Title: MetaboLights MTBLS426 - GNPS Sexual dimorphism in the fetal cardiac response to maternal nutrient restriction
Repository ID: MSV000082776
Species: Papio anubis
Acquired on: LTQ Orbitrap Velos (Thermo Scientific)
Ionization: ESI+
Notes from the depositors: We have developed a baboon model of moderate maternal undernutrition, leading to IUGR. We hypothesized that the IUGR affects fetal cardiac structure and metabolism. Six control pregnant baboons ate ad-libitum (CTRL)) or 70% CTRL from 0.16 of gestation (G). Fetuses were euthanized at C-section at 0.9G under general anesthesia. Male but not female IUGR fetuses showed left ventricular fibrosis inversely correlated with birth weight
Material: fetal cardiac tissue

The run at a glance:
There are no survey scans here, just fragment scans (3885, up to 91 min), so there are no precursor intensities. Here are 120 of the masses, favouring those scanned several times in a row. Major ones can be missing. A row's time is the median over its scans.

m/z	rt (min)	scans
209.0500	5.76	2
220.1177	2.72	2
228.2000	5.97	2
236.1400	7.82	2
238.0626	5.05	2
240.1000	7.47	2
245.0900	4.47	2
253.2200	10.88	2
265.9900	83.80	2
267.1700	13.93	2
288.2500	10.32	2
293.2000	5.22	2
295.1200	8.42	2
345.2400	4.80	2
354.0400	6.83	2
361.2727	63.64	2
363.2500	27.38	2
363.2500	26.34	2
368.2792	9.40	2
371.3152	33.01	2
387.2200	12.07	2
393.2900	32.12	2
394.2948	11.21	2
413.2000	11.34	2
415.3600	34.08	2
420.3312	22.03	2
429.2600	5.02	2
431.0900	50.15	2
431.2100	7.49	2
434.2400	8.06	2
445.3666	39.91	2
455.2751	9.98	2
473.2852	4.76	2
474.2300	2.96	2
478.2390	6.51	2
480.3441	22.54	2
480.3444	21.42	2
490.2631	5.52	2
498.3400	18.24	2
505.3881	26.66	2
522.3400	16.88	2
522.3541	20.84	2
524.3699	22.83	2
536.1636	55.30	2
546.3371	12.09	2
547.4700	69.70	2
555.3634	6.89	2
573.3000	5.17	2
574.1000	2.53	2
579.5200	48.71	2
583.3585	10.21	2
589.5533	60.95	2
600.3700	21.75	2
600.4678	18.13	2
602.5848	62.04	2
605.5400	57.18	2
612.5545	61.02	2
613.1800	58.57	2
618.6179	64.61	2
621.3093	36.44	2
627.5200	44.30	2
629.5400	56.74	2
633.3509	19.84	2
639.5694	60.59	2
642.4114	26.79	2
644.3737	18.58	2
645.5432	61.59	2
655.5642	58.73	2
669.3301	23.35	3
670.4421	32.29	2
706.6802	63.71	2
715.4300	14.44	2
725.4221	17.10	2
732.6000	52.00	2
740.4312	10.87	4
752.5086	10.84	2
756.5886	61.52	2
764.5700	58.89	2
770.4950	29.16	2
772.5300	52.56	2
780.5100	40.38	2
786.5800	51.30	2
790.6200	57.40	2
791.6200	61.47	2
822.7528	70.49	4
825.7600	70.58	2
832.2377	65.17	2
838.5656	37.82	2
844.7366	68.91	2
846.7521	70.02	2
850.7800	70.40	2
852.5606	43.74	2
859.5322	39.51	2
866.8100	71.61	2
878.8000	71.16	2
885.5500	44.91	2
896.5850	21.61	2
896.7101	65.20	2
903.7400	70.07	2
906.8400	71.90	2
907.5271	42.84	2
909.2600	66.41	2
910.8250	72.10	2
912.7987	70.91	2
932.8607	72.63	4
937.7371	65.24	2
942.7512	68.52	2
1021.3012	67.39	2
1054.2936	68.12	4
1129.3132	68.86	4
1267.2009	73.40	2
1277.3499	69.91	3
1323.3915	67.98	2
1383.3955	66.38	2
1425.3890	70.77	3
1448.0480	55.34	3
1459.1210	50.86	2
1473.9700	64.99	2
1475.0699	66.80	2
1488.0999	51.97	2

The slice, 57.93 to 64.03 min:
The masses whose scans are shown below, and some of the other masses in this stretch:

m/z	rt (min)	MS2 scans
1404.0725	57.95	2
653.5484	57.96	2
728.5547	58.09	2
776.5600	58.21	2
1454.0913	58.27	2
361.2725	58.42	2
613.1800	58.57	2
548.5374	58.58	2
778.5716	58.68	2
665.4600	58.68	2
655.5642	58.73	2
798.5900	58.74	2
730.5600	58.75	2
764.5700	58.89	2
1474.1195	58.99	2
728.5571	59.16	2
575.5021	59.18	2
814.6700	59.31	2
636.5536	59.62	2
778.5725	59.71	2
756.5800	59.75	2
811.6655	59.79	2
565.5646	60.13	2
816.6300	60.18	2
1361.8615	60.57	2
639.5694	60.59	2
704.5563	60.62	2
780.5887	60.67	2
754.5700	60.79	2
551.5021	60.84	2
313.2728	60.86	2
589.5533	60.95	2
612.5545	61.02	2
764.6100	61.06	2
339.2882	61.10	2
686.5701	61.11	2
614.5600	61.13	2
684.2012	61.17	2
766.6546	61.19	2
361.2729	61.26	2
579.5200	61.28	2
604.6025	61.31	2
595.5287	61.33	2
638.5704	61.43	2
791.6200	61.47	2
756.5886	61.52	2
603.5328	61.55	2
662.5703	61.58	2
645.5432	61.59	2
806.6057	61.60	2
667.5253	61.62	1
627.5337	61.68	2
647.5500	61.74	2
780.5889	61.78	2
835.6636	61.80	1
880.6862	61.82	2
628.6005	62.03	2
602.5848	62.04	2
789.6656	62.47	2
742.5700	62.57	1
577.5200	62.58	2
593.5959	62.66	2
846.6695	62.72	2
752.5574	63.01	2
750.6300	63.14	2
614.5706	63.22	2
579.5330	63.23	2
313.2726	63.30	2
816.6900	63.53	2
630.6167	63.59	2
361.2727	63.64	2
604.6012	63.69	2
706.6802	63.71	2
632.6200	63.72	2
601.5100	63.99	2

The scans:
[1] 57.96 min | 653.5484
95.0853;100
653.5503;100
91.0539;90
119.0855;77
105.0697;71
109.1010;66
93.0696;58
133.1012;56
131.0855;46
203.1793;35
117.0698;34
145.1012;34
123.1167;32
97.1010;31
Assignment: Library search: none. No formula scored well. Small ions: 145.1012 C11H13+, 133.1012 C10H13+, 131.0855 C10H11+, 123.1167 C9H15+, 119.0855 C9H11+, 117.0698 C9H9+, 109.1010 C8H13+, 105.0697 C8H9+, 97.1010 C7H13+, 95.0853 C7H11+, 93.0696 C7H9+, 91.0539 C7H7+. Possible markers: 91.0539 (benzyl or tropylium).

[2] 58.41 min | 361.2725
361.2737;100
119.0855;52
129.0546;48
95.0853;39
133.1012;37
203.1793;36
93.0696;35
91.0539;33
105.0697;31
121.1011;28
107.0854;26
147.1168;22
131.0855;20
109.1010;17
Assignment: Tentative: *OCC1CO1 with * = one 20:4 acyl chain (C23H36O3, [M+H]+).
Peak assignments:
  91.0539 C7H7+
  93.0696 C7H9+
  95.0853 C7H11+
  105.0697 C8H9+
  107.0854 C8H11+
  109.1010 C8H13+
  119.0855 C9H11+
  121.1011 C9H13+
  129.0546 C6H9O3+
  131.0855 C10H11+
  133.1012 C10H13+
  147.1168 C11H15+
  203.1793 C15H23+ (loss of C8H14O3)
  361.2737 precursor

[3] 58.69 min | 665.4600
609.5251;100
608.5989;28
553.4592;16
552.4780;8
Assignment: Best ion formula, uncertain: C42H64O4P+. The selected precursor is its M+2 isotope peak.

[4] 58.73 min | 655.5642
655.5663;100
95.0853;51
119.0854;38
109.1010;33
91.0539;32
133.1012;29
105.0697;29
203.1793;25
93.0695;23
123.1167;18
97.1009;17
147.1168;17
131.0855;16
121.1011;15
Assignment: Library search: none. No formula scored well. Small ions: 147.1168 C11H15+, 133.1012 C10H13+, 131.0855 C10H11+, 123.1167 C9H15+, 121.1011 C9H13+, 119.0854 C9H11+, 109.1010 C8H13+, 105.0697 C8H9+, 97.1009 C7H13+, 95.0853 C7H11+, 93.0695 C7H9+, 91.0539 C7H7+. Possible markers: 91.0539 (benzyl or tropylium).

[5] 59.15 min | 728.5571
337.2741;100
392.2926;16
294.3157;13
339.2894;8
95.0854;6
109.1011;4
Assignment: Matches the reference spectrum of PE O-36:3: C41H78NO7P, ion [M+H]+. Only the total of carbons and double bonds is known. Compound class: ether phosphatidylethanolamine.
Peak assignments:
  95.0854 C7H11+
  109.1011 C8H13+
  294.3157 C20H40N+
  337.2741 C21H37O3+
  339.2894 C21H39O3+

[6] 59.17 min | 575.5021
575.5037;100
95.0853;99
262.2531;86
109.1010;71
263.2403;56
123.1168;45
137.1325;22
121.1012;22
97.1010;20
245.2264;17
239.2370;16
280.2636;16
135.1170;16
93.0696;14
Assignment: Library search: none. No formula scored well. Small ions: 137.1325 C10H17+, 135.1170 C10H15+, 123.1168 C9H15+, 121.1012 C9H13+, 109.1010 C8H13+, 97.1010 C7H13+, 95.0853 C7H11+, 93.0696 C7H9+.

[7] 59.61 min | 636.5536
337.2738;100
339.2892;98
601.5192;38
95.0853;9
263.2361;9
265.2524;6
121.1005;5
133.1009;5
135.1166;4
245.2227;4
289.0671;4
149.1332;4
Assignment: Level 3: DG 18:1_18:2 | C39H70O5 | [M+NH4]+. Double-bond positions are not determined.
Peak assignments:
  95.0853 C7H11+
  121.1005 C9H13+
  133.1009 C10H13+
  135.1166 C10H15+
  149.1332 C11H17+
  263.2361 C18H31O+
  265.2524 C18H33O+
  337.2738 C21H37O3+
  339.2892 C21H39O3+
  601.5192 C39H69O4+ (loss of H2O + NH3)

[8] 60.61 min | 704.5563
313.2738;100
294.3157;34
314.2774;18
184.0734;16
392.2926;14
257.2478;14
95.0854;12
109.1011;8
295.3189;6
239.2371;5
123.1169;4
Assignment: PE O-34:1, C39H78NO7P, [M+H]+ (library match). Sum composition; the individual chains are not resolved. (ether phosphatidylethanolamine).
Peak assignments:
  95.0854 C7H11+
  109.1011 C8H13+
  123.1169 C9H15+
  184.0734 C5H15NO4P+
  239.2371 C16H31O+
  257.2478 C16H33O2+
  294.3157 C20H40N+
  313.2738 C19H37O3+
  392.2926 C20H43NO4P+

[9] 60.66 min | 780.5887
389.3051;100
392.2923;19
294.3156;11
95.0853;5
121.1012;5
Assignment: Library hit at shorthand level: PE O-40:5 | C45H82NO7P | [M+H]+. Only the total of carbons and double bonds is known. Class: ether phosphatidylethanolamine.
Peak assignments:
  95.0853 C7H11+
  121.1012 C9H13+
  294.3156 C20H40N+
  389.3051 C25H41O3+

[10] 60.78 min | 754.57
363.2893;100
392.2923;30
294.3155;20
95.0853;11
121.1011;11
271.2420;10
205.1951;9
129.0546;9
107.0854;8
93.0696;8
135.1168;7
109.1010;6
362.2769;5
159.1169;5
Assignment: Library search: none. No formula scored well. Small ions: 135.1168 C10H15+, 121.1011 C9H13+, 109.1010 C8H13+, 107.0854 C8H11+, 95.0853 C7H11+, 93.0696 C7H9+.

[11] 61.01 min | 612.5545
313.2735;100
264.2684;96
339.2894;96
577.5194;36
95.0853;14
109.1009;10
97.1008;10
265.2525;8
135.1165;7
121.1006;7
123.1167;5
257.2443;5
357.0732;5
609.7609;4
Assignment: Precursor ion composition C37H74NO5+; no structure assigned.
Peak assignments:
  95.0853 C7H11+
  97.1008 C7H13+
  109.1009 C8H13+
  121.1006 C9H13+
  123.1167 C9H15+
  135.1165 C10H15+
  264.2684 C18H34N+
  265.2525 C18H33O+
  313.2735 C19H37O3+
  339.2894 C21H39O3+
  577.5194 C37H69O4+ (loss of H2O + NH3)

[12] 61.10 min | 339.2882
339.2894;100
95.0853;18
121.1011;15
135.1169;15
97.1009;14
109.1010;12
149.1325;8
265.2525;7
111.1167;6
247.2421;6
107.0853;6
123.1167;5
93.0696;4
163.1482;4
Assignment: C21H40O4, seen as [M+H-H2O]+: MG 18:1. (monoacylglycerol).
Peak assignments:
  93.0696 C7H9+
  95.0853 C7H11+
  97.1009 C7H13+
  107.0853 C8H11+
  109.1010 C8H13+
  111.1167 C8H15+
  121.1011 C9H13+
  123.1167 C9H15+
  135.1169 C10H15+
  149.1325 C11H17+ (loss of C10H22O3)
  163.1482 C12H19+ (loss of C9H20O3)
  247.2421 C18H31+ (loss of C3H8O3)
  265.2525 C18H33O+ (loss of C3H6O2)
  339.2894 precursor

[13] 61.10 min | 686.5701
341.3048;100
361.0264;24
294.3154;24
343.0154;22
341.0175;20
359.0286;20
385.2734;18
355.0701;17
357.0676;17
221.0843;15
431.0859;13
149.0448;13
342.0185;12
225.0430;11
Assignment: The ion is best explained as C43H76NO5+.
Peak assignments:
  149.0448 C5H9O5+
  221.0843 C15H11NO+•
  294.3154 C20H40N+
  341.3048 C21H41O3+
  385.2734 C25H37O3+

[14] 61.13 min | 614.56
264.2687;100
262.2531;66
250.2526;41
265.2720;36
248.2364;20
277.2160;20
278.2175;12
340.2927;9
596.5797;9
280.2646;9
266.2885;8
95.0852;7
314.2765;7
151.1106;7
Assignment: Best ion formula, uncertain: C37H74NO5+. The selected precursor is its M+2 isotope peak. Confidence 0.68.

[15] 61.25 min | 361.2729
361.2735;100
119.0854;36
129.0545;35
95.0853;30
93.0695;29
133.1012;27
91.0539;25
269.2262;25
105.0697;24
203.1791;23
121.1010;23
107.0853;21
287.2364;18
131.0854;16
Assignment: [M+H]+ of C23H36O3. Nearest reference: *OCC1CO1 with * = one 20:4 acyl chain; the fit is partial. Double-bond position and branching are not determined.
Peak assignments:
  91.0539 C7H7+
  93.0695 C7H9+
  95.0853 C7H11+
  105.0697 C8H9+
  107.0853 C8H11+
  119.0854 C9H11+
  121.1010 C9H13+
  129.0545 C6H9O3+
  131.0854 C10H11+
  133.1012 C10H13+
  203.1791 C15H23+ (loss of C8H14O3)
  269.2262 C20H29+ (loss of C3H8O3)
  361.2735 precursor

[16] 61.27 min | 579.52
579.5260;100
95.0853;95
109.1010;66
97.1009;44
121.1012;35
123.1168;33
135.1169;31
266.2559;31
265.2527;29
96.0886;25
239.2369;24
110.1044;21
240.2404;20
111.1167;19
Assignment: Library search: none. No formula scored well. Small ions: 135.1169 C10H15+, 123.1168 C9H15+, 121.1012 C9H13+, 111.1167 C8H15+, 109.1010 C8H13+, 97.1009 C7H13+, 95.0853 C7H11+.

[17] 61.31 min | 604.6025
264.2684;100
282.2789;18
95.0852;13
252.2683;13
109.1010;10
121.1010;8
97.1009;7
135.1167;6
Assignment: Lipid: Cer 18:1;O2/22:0 (C40H79NO3, [M+H-H2O]+). Double-bond positions are not determined.
Peak assignments:
  95.0852 C7H11+
  97.1009 C7H13+
  109.1010 C8H13+
  121.1010 C9H13+
  135.1167 C10H15+
  252.2683 C17H34N+
  264.2684 C18H34N+
  282.2789 C18H36NO+

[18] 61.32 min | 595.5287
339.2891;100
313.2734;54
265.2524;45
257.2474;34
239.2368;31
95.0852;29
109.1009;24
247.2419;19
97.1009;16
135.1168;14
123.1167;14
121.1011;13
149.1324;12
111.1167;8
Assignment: [M+H]+ of DG 16:0_18:1, C37H70O5; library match, given at the level the spectrum supports. (diacylglycerol).
Peak assignments:
  95.0852 C7H11+
  97.1009 C7H13+
  109.1009 C8H13+
  111.1167 C8H15+
  121.1011 C9H13+
  123.1167 C9H15+
  135.1168 C10H15+
  149.1324 C11H17+
  239.2368 C16H31O+
  247.2419 C18H31+
  257.2474 C16H33O2+
  265.2524 C18H33O+
  313.2734 C19H37O3+
  339.2891 C21H39O3+

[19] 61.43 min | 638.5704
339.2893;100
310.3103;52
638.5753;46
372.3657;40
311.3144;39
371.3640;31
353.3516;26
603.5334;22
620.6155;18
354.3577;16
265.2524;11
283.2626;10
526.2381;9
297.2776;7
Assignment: The ion is best explained as C39H76NO5+.
Peak assignments:
  265.2524 C18H33O+
  283.2626 C18H35O2+
  297.2776 C19H37O2+
  310.3103 C20H40NO+
  339.2893 C21H39O3+
  603.5334 C39H71O4+ (loss of H2O + NH3)
  638.5753 precursor

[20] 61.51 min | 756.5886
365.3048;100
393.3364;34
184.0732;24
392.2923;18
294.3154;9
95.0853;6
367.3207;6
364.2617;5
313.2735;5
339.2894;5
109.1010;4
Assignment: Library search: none. No formula scored well. Small ions: 95.0853 C7H11+.

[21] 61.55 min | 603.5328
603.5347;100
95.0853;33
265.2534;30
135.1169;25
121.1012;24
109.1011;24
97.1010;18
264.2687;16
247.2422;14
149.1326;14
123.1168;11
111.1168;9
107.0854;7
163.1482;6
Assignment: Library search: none. No formula scored well. Small ions: 163.1482 C12H19+, 149.1326 C11H17+, 135.1169 C10H15+, 123.1168 C9H15+, 121.1012 C9H13+, 111.1168 C8H15+, 109.1011 C8H13+, 107.0854 C8H11+, 97.1010 C7H13+, 95.0853 C7H11+.

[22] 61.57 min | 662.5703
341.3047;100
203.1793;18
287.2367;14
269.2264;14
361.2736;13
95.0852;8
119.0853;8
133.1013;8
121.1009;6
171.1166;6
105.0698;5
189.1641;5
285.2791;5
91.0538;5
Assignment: C41H72O5, seen as [M+NH4]+: DG 18:0_20:4. Belongs to diacylglycerol.
Peak assignments:
  91.0538 C7H7+
  95.0852 C7H11+
  105.0698 C8H9+
  119.0853 C9H11+
  121.1009 C9H13+
  133.1013 C10H13+
  171.1166 C13H15+
  189.1641 C14H21+
  203.1793 C15H23+
  269.2264 C20H29+
  285.2791 C18H37O2+
  287.2367 C20H31O+
  341.3047 C21H41O3+
  361.2736 C23H37O3+

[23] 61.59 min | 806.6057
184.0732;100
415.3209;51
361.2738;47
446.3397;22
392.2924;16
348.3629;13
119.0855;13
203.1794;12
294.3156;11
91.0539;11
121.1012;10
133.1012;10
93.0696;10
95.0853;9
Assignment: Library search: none. No formula scored well. Small ions: 133.1012 C10H13+, 121.1012 C9H13+, 119.0855 C9H11+, 95.0853 C7H11+, 93.0696 C7H9+, 91.0539 C7H7+.

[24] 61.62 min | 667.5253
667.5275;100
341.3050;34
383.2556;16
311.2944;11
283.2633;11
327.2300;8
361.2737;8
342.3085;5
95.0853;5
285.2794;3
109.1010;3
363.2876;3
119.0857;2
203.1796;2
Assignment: Elutes with scan 22, and the two masses fit one molecule, C41H72O5, as [M+NH4]+ there and [M+Na]+ here. Going by this scan only: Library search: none. No formula scored well. Small ions: 119.0857 C9H11+, 109.1010 C8H13+, 95.0853 C7H11+.

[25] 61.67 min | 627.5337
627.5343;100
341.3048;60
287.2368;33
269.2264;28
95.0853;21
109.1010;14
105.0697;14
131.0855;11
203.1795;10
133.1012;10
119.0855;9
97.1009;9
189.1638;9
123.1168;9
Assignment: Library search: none. No formula scored well. Small ions: 133.1012 C10H13+, 131.0855 C10H11+, 123.1168 C9H15+, 119.0855 C9H11+, 109.1010 C8H13+, 105.0697 C8H9+, 97.1009 C7H13+, 95.0853 C7H11+.

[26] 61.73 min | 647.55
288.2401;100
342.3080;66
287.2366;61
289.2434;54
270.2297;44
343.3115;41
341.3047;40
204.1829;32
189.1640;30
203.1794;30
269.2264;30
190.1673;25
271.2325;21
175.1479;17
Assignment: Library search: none. No formula scored well.

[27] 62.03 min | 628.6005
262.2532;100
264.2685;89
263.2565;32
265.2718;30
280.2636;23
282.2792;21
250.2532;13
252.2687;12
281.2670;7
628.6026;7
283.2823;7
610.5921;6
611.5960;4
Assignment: Cer 42:3;O2, C42H79NO3, [M+H-H2O]+; ceramide by its class-specific fragments.
Peak assignments:
  250.2532 C17H32N+
  252.2687 C17H34N+
  262.2532 C18H32N+
  264.2685 C18H34N+
  280.2636 C18H34NO+
  282.2792 C18H36NO+
  610.5921 C42H76NO+ (loss of H2O)
  628.6026 precursor

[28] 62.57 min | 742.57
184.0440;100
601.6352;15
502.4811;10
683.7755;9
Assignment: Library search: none. No formula scored well.

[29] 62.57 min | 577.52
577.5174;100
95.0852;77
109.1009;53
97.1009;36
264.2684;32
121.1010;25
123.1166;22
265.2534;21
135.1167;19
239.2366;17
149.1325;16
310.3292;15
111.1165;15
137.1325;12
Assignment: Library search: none. No formula scored well. Small ions: 149.1325 C11H17+, 137.1325 C10H17+, 135.1167 C10H15+, 123.1166 C9H15+, 121.1010 C9H13+, 111.1165 C8H15+, 109.1009 C8H13+, 97.1009 C7H13+, 95.0852 C7H11+.

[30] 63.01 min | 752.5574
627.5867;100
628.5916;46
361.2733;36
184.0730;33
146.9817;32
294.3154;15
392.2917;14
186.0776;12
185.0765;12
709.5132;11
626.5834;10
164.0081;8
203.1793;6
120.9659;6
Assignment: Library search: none. No formula scored well.

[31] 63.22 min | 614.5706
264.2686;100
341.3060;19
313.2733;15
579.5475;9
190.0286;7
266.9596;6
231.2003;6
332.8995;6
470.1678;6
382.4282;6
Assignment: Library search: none. No formula scored well.

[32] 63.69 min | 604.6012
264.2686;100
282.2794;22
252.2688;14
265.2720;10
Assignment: The fragments point to ceramide: Cer 18:1;O2/22:0, C40H79NO3, [M+H-H2O]+. Double-bond positions are not determined.
Peak assignments:
  252.2688 C17H34N+
  264.2686 C18H34N+
  282.2794 C18H36NO+

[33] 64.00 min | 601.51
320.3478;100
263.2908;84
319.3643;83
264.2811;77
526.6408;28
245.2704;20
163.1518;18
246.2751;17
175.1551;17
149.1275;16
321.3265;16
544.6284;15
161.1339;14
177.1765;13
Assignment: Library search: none. No formula scored well. Small ions: 149.1275 C6H17N2O2+.

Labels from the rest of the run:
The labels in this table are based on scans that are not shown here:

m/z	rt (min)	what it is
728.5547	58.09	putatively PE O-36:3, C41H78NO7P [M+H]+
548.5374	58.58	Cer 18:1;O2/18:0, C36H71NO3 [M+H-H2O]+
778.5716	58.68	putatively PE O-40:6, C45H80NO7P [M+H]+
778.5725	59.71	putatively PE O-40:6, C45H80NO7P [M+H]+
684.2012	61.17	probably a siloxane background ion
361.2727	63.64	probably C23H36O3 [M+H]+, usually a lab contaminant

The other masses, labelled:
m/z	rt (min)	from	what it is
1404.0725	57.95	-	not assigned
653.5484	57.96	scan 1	not assigned
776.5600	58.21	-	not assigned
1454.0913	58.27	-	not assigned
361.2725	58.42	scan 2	probably C23H36O3 [M+H]+, usually a lab contaminant
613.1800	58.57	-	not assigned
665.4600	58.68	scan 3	perhaps an isotope peak of C42H64O4P+
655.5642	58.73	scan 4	not assigned
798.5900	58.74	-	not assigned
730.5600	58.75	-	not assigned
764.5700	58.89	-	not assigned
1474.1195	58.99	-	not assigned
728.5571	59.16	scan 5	putatively PE O-36:3, C41H78NO7P [M+H]+
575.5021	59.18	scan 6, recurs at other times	not assigned (perhaps background, or a peak's tail)
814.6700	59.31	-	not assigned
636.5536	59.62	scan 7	DG 18:1_18:2, C39H70O5 [M+NH4]+
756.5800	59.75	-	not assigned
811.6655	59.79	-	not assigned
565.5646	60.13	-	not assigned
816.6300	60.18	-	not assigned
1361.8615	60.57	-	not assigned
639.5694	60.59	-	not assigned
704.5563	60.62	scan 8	putatively PE O-34:1, C39H78NO7P [M+H]+
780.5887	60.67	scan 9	putatively PE O-40:5, C45H82NO7P [M+H]+
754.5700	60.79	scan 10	not assigned
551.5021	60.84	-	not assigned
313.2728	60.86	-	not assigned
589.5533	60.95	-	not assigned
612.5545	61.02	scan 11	C37H74NO5+
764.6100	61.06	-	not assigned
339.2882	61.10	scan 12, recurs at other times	putatively MG 18:1, C21H40O4 [M+H-H2O]+ (perhaps background, or a peak's tail)
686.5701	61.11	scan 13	C43H76NO5+
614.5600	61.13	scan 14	perhaps an isotope peak of C37H74NO5+
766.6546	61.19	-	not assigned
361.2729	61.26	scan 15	probably C23H36O3 [M+H]+, usually a lab contaminant
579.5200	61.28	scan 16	not assigned
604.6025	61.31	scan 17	Cer 18:1;O2/22:0, C40H79NO3 [M+H-H2O]+
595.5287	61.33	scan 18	putatively DG 16:0_18:1, C37H70O5 [M+H]+
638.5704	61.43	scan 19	C39H76NO5+
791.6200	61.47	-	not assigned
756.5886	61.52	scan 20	not assigned
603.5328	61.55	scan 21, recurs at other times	not assigned (perhaps background, or a peak's tail)
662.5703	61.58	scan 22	putatively DG 18:0_20:4, C41H72O5 [M+NH4]+
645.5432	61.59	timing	probably [M+H]+ of the molecule that gives 662.5703 (putatively DG 18:0_20:4)
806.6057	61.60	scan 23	not assigned
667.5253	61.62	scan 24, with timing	probably [M+Na]+ of the molecule that gives 662.5703 (putatively DG 18:0_20:4)
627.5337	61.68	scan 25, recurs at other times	not assigned (perhaps background, or a peak's tail)
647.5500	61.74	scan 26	not assigned
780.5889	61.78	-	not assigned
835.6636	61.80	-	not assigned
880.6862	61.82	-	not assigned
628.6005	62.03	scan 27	Cer 42:3;O2, C42H79NO3 [M+H-H2O]+
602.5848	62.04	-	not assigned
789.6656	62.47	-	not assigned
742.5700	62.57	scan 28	not assigned
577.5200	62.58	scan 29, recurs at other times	not assigned (perhaps background, or a peak's tail)
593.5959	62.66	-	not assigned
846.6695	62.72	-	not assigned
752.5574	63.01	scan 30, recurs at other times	not assigned (perhaps background, or a peak's tail)
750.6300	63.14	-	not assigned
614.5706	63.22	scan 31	not assigned
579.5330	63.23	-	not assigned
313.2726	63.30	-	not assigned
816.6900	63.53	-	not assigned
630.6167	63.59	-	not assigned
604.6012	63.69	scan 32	Cer 18:1;O2/22:0, C40H79NO3 [M+H-H2O]+
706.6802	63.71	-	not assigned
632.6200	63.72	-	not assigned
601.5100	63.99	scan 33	not assigned

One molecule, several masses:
- At 61.58 min, 3 masses probably come from one molecule, putatively DG 18:0_20:4 (C41H72O5): 662.5703 [M+NH4]+, 645.5432 [M+H]+ and 667.5253 [M+Na]+.